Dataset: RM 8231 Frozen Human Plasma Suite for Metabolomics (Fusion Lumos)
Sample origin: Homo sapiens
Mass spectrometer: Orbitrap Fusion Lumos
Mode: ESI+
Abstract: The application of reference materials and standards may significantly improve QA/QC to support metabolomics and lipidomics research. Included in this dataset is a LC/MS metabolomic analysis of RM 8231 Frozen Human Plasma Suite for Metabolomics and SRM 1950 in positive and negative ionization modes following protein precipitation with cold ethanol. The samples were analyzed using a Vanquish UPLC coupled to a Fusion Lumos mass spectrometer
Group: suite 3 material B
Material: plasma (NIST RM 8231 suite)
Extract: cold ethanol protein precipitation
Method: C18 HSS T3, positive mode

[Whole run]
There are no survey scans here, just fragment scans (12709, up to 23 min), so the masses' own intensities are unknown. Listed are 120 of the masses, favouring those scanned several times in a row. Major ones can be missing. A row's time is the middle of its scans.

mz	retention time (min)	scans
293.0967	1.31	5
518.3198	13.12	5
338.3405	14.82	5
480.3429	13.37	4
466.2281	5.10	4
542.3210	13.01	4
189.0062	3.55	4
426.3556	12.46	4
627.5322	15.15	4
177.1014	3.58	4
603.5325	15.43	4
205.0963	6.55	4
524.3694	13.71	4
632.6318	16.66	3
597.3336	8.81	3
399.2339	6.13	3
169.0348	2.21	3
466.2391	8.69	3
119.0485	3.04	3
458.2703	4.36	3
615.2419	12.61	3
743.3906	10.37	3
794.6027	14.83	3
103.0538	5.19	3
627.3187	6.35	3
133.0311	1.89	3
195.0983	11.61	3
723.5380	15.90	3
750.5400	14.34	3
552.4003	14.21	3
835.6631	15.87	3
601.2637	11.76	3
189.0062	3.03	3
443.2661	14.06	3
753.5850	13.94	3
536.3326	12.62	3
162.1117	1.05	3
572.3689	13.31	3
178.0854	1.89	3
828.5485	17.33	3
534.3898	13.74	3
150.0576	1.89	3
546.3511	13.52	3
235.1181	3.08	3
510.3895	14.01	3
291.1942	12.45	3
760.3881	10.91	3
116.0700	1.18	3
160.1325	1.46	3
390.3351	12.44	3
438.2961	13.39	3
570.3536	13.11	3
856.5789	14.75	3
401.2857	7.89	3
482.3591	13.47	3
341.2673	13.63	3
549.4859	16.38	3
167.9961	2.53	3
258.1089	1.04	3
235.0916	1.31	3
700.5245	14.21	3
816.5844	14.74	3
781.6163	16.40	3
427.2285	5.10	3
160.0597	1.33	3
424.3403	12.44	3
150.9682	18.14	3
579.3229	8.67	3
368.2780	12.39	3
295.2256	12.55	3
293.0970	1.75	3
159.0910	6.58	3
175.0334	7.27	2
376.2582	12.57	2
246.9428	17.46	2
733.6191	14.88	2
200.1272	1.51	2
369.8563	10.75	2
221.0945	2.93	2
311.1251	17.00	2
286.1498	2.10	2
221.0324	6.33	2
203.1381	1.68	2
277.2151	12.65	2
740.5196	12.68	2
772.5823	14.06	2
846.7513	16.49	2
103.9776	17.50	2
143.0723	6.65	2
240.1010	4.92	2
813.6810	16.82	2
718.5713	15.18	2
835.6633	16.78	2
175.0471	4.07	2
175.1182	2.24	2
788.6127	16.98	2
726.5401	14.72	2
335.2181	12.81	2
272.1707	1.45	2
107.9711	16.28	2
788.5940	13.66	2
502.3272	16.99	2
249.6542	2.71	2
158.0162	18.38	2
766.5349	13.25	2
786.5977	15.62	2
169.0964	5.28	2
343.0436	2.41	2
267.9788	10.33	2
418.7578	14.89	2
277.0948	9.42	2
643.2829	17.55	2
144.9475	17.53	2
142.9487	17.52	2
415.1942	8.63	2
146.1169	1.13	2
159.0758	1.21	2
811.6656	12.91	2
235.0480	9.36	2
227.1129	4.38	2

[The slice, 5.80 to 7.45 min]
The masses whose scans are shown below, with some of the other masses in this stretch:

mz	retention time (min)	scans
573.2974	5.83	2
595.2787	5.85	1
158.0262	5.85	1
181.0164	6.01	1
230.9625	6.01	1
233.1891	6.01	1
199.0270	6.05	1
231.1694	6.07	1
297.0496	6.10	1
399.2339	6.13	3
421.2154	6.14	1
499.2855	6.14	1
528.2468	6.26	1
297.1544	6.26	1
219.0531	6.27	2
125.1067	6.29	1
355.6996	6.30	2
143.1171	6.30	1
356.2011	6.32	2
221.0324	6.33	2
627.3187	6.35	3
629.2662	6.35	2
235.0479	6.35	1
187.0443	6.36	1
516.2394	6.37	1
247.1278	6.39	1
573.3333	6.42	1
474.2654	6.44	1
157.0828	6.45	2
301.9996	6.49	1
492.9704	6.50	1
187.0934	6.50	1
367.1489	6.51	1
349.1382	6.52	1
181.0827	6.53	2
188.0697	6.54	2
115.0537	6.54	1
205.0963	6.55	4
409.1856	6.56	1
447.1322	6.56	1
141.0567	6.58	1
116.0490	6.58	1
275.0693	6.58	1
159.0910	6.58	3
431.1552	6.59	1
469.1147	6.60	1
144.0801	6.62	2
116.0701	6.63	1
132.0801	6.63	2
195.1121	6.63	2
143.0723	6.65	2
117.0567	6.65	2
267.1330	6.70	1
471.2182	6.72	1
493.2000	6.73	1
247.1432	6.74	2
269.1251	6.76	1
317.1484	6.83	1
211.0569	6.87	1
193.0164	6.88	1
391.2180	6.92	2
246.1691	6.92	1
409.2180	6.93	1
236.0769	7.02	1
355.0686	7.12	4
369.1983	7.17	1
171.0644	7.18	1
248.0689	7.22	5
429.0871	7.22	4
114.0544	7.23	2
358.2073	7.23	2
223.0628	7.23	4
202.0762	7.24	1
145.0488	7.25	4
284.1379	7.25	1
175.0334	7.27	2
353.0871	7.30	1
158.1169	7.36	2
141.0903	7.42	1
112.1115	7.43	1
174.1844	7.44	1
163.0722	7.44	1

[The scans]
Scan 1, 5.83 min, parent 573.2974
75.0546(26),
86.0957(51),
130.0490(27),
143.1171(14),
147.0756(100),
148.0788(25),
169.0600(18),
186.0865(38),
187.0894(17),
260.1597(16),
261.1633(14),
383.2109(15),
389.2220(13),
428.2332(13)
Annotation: Likely formula C23H40N8O9 ([M+H]+, ion C23H41N8O9+).

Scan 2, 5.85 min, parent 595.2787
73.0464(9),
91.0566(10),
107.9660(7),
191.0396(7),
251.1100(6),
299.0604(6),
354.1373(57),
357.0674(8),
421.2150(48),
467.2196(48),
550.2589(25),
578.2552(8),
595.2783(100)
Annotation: Comes out with scan 1, and together they fit one molecule, C23H40N8O9, as [M+H]+ there and [M+Na]+ here. So this ion is probably C23H40N8NaO9+.

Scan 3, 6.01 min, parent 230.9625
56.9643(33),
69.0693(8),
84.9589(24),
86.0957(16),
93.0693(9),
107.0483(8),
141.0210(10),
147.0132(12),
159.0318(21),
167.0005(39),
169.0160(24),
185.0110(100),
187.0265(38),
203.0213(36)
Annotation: Likely calcium adduct ion: CaC6H7O5S+.

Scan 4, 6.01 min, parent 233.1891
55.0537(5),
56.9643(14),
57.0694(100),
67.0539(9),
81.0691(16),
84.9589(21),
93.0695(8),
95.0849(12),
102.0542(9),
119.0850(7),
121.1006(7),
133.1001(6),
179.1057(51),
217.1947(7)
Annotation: Composition C16H25O+; not identified further.

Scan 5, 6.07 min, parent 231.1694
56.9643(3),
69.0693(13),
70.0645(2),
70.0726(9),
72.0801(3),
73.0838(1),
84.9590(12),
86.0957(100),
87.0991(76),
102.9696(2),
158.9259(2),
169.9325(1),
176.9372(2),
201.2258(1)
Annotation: [M+H]+ of C11H22N2O3; a weak lead is H-Ile-Val-OH, CCC(C)C(N)C(=O)NC(C(=O)O)C(C)C or something close to it.
Ranked candidates for C11H22N2O3 [M+H]+:
- H-Ile-Val-OH, CCC(C)C(N)C(=O)NC(C(=O)O)C(C)C: 0.10
- something else: 0.90

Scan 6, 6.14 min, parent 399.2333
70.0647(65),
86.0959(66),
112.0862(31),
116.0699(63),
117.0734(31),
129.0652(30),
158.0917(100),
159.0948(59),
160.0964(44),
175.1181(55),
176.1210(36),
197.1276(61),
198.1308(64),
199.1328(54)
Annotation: [M+H]+ of C17H30N6O5; probably Pyroglutamylisoleucylarginine, CCC(C)C(NC(=O)C1CCC(=O)N1)C(=O)NC(CCCN=C(N)N)C(=O)O or a near isomer. Class: Polypeptides.
Ranked candidates for C17H30N6O5 [M+H]+:
- Pyroglutamylisoleucylarginine, CCC(C)C(NC(=O)C1CCC(=O)N1)C(=O)NC(CCCN=C(N)N)C(=O)O: 0.11
- something else: 0.89

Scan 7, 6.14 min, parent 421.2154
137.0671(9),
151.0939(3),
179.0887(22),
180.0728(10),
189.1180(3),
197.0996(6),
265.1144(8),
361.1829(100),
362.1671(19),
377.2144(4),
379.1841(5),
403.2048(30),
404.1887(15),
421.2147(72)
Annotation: Elutes with scan 6, and the two masses fit one molecule, C17H30N6O5, as [M+H]+ there and [M+Na]+ here. The ion is then C17H30N6NaO5+.
Ranked candidates for C17H30N6O5 [M+Na]+:
- CC(C)CC(NC(=O)C1CCC(=O)N1)C(=O)NC(CCCN=C(N)N)C(=O)O: 0.18
- Pyroglutamylisoleucylarginine, CCC(C)C(NC(=O)C1CCC(=O)N1)C(=O)NC(CCCN=C(N)N)C(=O)O: 0.07
- something else: 0.75

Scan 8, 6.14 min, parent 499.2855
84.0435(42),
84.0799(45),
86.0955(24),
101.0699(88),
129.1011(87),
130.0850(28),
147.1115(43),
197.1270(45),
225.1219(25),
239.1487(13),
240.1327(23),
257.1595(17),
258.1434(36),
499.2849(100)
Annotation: Appears at about the same time as scan 5, and together they fit one molecule, C11H22N2O3, as [M+H]+ there and [2M+K]+ here. Going by this scan only: Likely formula C22H38N6O7 ([M+H]+, ion C22H39N6O7+).
Ranked candidates for C22H38N6O7 [M+H]+:
- CC(C)CC(NC(=O)C1CCC(=O)N1)C(=O)NC(CCC(N)=O)C(=O)NC(CCCCN)C(=O)O (in silico): 0.09
- CCC(C)C(NC(=O)C1CCC(=O)N1)C(=O)NC(CCC(N)=O)C(=O)NC(CCCCN)C(=O)O (in silico): 0.08
- something else: 0.83

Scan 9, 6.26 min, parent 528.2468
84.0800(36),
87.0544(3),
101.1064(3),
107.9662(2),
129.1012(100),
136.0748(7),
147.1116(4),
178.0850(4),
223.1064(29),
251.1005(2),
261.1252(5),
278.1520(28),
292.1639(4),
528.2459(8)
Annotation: Likely formula C23H37N5O7S ([M+H]+, ion C23H38N5O7S+).
Ranked candidates for C23H37N5O7S [M+H]+:
- CSCCC(NC(=O)C(CCCCN)NC(=O)C(Cc1ccc(O)cc1)NC(=O)C(N)CO)C(=O)O (in silico): 0.17
- something else: 0.83

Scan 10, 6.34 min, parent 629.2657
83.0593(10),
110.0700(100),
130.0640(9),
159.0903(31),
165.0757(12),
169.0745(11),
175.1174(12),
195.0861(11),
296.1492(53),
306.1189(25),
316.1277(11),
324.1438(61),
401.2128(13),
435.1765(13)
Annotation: Likely formula C28H36N8O9 ([M+H]+, ion C28H37N8O9+).
Ranked candidates for C28H36N8O9 [M+H]+:
- CC(NC(=O)C(CO)NC(=O)C(CCC(=O)O)NC(=O)C(Cc1c[nH]c2ccccc12)NC(=O)C(N)Cc1cnc[nH]1)C(=O)O (in silico): 0.18
- something else: 0.82

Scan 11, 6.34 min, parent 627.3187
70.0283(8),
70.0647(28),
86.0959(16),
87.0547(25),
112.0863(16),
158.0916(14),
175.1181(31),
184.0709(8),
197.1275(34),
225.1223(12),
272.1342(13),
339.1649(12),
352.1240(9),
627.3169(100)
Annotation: Likely formula C25H42N10O9 ([M+H]+, ion C25H43N10O9+). Class: Polypeptides.

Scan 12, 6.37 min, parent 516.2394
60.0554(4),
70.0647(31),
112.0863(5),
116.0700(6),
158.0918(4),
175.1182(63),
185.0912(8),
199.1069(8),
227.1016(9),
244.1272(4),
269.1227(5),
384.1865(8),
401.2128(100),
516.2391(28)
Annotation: Likely formula C20H33N7O9 ([M+H]+, ion C20H34N7O9+).
Ranked candidates for C20H33N7O9 [M+H]+:
- N=C(N)NCCCC(NC(=O)C(CCC(=O)O)NC(=O)C1CCCN1C(=O)C(N)CC(=O)O)C(=O)O (in silico): 0.12
- something else: 0.88

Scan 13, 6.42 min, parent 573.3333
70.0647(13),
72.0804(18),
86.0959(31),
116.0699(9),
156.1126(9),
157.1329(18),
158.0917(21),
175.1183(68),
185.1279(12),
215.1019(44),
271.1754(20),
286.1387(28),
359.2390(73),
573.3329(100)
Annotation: Likely formula C24H44N8O8 ([M+H]+, ion C24H45N8O8+).
Ranked candidates for C24H44N8O8 [M+H]+:
- CC(C)CC(NC(=O)C(C)NC(=O)C(CC(=O)O)NC(=O)C(N)C(C)C)C(=O)NC(CCCNC(=N)N)C(=O)O (in silico): 0.12
- something else: 0.88

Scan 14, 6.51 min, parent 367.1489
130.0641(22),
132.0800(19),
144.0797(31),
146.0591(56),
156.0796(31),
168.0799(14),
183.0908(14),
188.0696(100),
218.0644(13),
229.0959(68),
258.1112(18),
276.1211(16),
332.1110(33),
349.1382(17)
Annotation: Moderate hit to 1-beta-D-Glucopyranosyl-L-tryptophan, NC(Cc1cn(C2OC(CO)C(O)C(O)C2O)c2ccccc12)C(=O)O; C17H22N2O7 as [M+H]+. The formula is firmer than the structure.

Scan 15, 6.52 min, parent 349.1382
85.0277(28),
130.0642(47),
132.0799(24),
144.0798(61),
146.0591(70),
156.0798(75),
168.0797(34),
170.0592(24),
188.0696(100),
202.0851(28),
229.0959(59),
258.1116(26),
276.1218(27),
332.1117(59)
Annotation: Appears at about the same time as scan 14, and together they fit one molecule, C17H22N2O7, as [M+H]+ there and [M+H-H2O]+ here. So this ion is probably C17H21N2O6+.

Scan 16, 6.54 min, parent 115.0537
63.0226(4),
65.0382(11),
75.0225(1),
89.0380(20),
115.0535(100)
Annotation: Composition C9H7+; not identified further.

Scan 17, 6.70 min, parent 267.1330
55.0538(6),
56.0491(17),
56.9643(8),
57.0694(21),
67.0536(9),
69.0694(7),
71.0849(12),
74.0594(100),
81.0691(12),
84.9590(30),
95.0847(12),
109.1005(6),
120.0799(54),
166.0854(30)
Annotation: H-Thr-Phe-OH, CC(O)C(N)C(=O)NC(Cc1ccccc1)C(=O)O or a close isomer (C13H18N2O4, [M+H]+). Class: Carboxylic acids and derivatives.

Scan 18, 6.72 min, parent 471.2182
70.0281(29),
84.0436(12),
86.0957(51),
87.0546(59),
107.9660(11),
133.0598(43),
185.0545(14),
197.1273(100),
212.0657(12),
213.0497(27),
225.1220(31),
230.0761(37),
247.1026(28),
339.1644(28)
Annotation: Likely formula C19H30N6O8 ([M+H]+, ion C19H31N6O8+).
Ranked candidates for C19H30N6O8 [M+H]+:
- CC(C)CC(NC(=O)C1CCC(=O)N1)C(=O)NC(CC(N)=O)C(=O)NC(CC(N)=O)C(=O)O (in silico): 0.07
- CCC(C)C(NC(=O)C1CCC(=O)N1)C(=O)NC(CC(N)=O)C(=O)NC(CC(N)=O)C(=O)O (in silico): 0.04
- something else: 0.89

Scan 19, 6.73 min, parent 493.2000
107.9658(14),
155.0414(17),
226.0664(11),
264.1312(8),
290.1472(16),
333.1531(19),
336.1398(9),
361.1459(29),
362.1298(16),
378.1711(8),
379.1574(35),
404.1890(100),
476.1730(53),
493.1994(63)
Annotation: Elutes with scan 18, and together they fit one molecule, C19H30N6O8, as [M+H]+ there and [M+Na]+ here. The ion is then C19H30N6NaO8+.

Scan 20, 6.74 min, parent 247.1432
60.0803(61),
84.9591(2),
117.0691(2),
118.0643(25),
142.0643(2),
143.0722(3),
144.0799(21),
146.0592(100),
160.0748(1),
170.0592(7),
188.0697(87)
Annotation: Neutral formula C14H18N2O2 ([M+H]+); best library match Hypaphorine, SMILES C[N+](C)(C)C(Cc1c[nH]c2ccccc12)C(=O)[O-].

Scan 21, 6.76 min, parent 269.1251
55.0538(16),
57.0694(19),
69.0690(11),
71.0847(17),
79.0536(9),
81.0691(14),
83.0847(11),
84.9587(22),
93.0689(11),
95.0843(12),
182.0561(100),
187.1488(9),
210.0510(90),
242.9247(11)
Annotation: Elutes with scan 20, and together they fit one molecule, C14H18N2O2, as [M+H]+ there and [M+Na]+ here. The ion is then C14H18N2NaO2+.

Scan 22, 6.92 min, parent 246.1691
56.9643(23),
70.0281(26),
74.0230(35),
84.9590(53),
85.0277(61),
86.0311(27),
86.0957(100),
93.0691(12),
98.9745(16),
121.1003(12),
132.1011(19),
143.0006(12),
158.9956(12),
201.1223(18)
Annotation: Composition C12H24NO4+; not identified further. Class: Carboxylic acids and derivatives.

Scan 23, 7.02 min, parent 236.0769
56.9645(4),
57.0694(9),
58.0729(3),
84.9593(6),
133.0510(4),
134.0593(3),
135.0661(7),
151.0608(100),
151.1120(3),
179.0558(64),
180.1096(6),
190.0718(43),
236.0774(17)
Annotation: Likely formula C9H9N5O3 ([M+H]+, ion C9H10N5O3+).
Ranked candidates for C9H9N5O3 [M+H]+:
- Cn1cnc2c(C(=O)NCC(=O)O)ncnc21 (in silico): 0.13
- something else: 0.87

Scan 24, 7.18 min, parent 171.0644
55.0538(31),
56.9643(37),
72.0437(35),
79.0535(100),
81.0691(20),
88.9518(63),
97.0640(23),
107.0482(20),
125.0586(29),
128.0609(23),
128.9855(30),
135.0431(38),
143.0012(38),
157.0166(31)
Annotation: Likely formula C8H10O4 ([M+H]+, ion C8H11O4+).

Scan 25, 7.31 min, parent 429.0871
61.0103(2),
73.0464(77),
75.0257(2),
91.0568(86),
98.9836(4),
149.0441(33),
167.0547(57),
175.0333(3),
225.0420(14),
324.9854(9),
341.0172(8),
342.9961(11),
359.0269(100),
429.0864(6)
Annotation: Reads as siloxane background ion.

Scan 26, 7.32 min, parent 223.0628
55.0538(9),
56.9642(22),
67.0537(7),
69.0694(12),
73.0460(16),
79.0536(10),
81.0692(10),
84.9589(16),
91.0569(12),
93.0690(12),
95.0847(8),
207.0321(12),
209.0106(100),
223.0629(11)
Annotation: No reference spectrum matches. No formula scored well. By mass alone: 93.0690 C7H9+, 81.0692 C6H9+, 79.0536 C6H7+, 69.0694 C5H9+, 55.0538 C4H7+.

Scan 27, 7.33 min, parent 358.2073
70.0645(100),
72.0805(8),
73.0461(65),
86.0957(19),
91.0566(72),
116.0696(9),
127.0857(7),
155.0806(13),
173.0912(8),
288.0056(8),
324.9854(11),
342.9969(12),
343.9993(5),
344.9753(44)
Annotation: Best ion formula, uncertain: C15H28N5O5+. The call may need more than this one scan. Some main peaks are unassigned, so the spectrum may be mixed.

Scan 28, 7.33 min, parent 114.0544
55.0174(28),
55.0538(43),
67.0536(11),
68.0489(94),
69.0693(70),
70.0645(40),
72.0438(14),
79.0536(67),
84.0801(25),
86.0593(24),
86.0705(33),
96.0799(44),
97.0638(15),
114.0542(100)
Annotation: Likely formula C5H7NO2 ([M+H]+, ion C5H8NO2+).

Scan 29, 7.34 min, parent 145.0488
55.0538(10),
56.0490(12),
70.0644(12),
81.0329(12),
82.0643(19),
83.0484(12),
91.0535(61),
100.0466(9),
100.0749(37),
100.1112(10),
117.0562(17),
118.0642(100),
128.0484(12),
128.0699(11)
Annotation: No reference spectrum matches. No formula scored well. Mass differences fit CH2O2 + H2O to 81.0329. By mass alone: 91.0535 C7H7+, 83.0484 C5H7O+, 82.0643 C5H8N+, 81.0329 C5H5O+, 55.0538 C4H7+.

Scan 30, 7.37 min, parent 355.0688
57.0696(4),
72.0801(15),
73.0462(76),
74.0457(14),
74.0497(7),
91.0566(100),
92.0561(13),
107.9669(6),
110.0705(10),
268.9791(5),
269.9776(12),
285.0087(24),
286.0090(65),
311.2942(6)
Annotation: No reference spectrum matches. No formula scored well. By mass alone: 110.0705 C5H8N3+, 72.0801 C4H10N+.

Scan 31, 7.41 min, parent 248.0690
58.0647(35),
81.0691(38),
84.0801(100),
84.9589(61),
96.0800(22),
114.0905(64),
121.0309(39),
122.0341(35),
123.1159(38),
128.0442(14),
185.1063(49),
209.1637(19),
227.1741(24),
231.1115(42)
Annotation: Likely tinidazole, CCS(=O)(=O)CCn1c([N+](=O)[O-])cnc1C (C8H13N3O4S, [M+H]+). A better scan would help confirm this.
Ranked candidates for C8H13N3O4S [M+H]+:
- tinidazole, CCS(=O)(=O)CCn1c([N+](=O)[O-])cnc1C: 0.83
- something else: 0.17

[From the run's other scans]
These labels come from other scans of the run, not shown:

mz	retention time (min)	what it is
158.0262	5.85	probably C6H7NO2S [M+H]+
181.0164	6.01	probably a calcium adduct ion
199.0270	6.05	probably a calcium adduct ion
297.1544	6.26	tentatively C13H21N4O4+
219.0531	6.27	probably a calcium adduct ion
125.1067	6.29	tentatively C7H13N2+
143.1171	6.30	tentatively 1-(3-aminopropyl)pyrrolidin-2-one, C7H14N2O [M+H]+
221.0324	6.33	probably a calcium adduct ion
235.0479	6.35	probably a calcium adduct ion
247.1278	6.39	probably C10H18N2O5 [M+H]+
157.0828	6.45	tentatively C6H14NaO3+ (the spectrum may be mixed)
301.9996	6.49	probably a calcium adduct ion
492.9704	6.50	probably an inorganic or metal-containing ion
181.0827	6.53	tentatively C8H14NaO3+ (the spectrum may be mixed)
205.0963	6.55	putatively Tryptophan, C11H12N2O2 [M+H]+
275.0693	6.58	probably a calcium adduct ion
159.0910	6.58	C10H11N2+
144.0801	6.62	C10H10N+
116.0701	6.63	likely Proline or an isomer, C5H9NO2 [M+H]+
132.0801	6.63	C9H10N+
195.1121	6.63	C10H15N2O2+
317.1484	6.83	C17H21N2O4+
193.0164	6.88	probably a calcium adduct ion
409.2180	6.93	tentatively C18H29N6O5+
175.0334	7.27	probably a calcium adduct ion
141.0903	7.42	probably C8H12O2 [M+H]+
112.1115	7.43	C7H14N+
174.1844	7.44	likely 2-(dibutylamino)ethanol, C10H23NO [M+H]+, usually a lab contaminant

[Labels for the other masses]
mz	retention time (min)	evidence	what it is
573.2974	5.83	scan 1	probably C23H40N8O9 [M+H]+
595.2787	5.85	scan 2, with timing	probably [M+Na]+ of the molecule that gives 573.2974 (C23H40N8O9)
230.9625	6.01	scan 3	probably a calcium adduct ion
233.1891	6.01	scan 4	C16H25O+
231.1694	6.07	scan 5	tentatively H-Ile-Val-OH or an isomer, C11H22N2O3 [M+H]+
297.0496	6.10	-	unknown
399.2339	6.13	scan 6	likely Pyroglutamylisoleucylarginine or an isomer, C17H30N6O5 [M+H]+
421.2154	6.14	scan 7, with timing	probably [M+Na]+ of the molecule that gives 399.2339 (likely Pyroglutamylisoleucylarginine or an isomer)
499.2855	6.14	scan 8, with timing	probably C22H38N6O7 [M+H]+, though it may just be [2M+K]+ of the molecule that gives 231.1694 (tentatively H-Ile-Val-OH or an isomer)
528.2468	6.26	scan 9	probably C23H37N5O7S [M+H]+
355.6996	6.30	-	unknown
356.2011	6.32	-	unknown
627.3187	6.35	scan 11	probably C25H42N10O9 [M+H]+
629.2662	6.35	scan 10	probably C28H36N8O9 [M+H]+
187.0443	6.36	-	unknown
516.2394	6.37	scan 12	probably C20H33N7O9 [M+H]+
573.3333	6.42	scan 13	probably C24H44N8O8 [M+H]+
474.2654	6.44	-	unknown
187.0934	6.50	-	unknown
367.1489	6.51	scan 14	tentatively 1-beta-D-Glucopyranosyl-L-tryptophan or an isomer, C17H22N2O7 [M+H]+
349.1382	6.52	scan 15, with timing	probably [M+H-H2O]+ of the molecule that gives 367.1489 (tentatively 1-beta-D-Glucopyranosyl-L-tryptophan or an isomer)
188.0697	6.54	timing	probably [M+H-NH3]+ of the molecule that gives 205.0963 (putatively Tryptophan)
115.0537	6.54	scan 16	C9H7+
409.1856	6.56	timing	probably [2M+H]+ of the molecule that gives 205.0963 (putatively Tryptophan)
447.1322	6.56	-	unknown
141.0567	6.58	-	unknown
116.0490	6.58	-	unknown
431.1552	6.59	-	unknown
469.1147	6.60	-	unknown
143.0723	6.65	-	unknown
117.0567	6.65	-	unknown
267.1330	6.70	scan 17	H-Thr-Phe-OH or an isomer, C13H18N2O4 [M+H]+
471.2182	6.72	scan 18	probably C19H30N6O8 [M+H]+
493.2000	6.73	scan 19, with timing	probably [M+Na]+ of the molecule that gives 471.2182 (C19H30N6O8)
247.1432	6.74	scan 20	putatively Hypaphorine, C14H18N2O2 [M+H]+
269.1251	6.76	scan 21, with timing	probably [M+Na]+ of the molecule that gives 247.1432 (putatively Hypaphorine)
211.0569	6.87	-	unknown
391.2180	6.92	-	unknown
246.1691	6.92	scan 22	C12H24NO4+
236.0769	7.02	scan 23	probably C9H9N5O3 [M+H]+
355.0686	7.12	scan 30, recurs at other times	unknown (perhaps background, or a peak's tail)
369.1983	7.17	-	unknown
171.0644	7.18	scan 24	probably C8H10O4 [M+H]+
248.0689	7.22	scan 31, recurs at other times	likely tinidazole, C8H13N3O4S [M+H]+ (perhaps background, or a peak's tail)
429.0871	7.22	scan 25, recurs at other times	probably a siloxane background ion (perhaps background, or a peak's tail)
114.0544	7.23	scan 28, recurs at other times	probably C5H7NO2 [M+H]+ (perhaps background, or a peak's tail)
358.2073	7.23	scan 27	tentatively C15H28N5O5+ (the spectrum may be mixed)
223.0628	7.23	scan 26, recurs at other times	unknown (perhaps background, or a peak's tail)
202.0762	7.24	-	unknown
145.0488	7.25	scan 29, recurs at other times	unknown (perhaps background, or a peak's tail)
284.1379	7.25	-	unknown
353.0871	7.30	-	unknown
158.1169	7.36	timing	probably [M+NH4]+ of the molecule that gives 141.0903 (C8H12O2)
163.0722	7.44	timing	probably [M+Na]+ of the molecule that gives 141.0903 (C8H12O2)

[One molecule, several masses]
- At 5.83 min, 2 masses probably come from one molecule, C23H40N8O9: 573.2974 [M+H]+ and 595.2787 [M+Na]+.
- At 6.13 min, 2 masses probably come from one molecule, likely Pyroglutamylisoleucylarginine or an isomer (C17H30N6O5): 399.2339 [M+H]+ and 421.2154 [M+Na]+.
- At 6.51 min, 2 masses probably come from one molecule, tentatively 1-beta-D-Glucopyranosyl-L-tryptophan or an isomer (C17H22N2O7): 367.1489 [M+H]+ and 349.1382 [M+H-H2O]+.
- At 6.55 min, 3 masses probably come from one molecule, putatively Tryptophan (C11H12N2O2): 205.0963 [M+H]+, 409.1856 [2M+H]+ and 188.0697 [M+H-NH3]+.
- At 6.72 min, 2 masses probably come from one molecule, C19H30N6O8: 471.2182 [M+H]+ and 493.2000 [M+Na]+.
- At 6.74 min, 2 masses probably come from one molecule, putatively Hypaphorine (C14H18N2O2): 247.1432 [M+H]+ and 269.1251 [M+Na]+.
- At 7.42 min, 3 masses probably come from one molecule, C8H12O2: 141.0903 [M+H]+, 163.0722 [M+Na]+ and 158.1169 [M+NH4]+.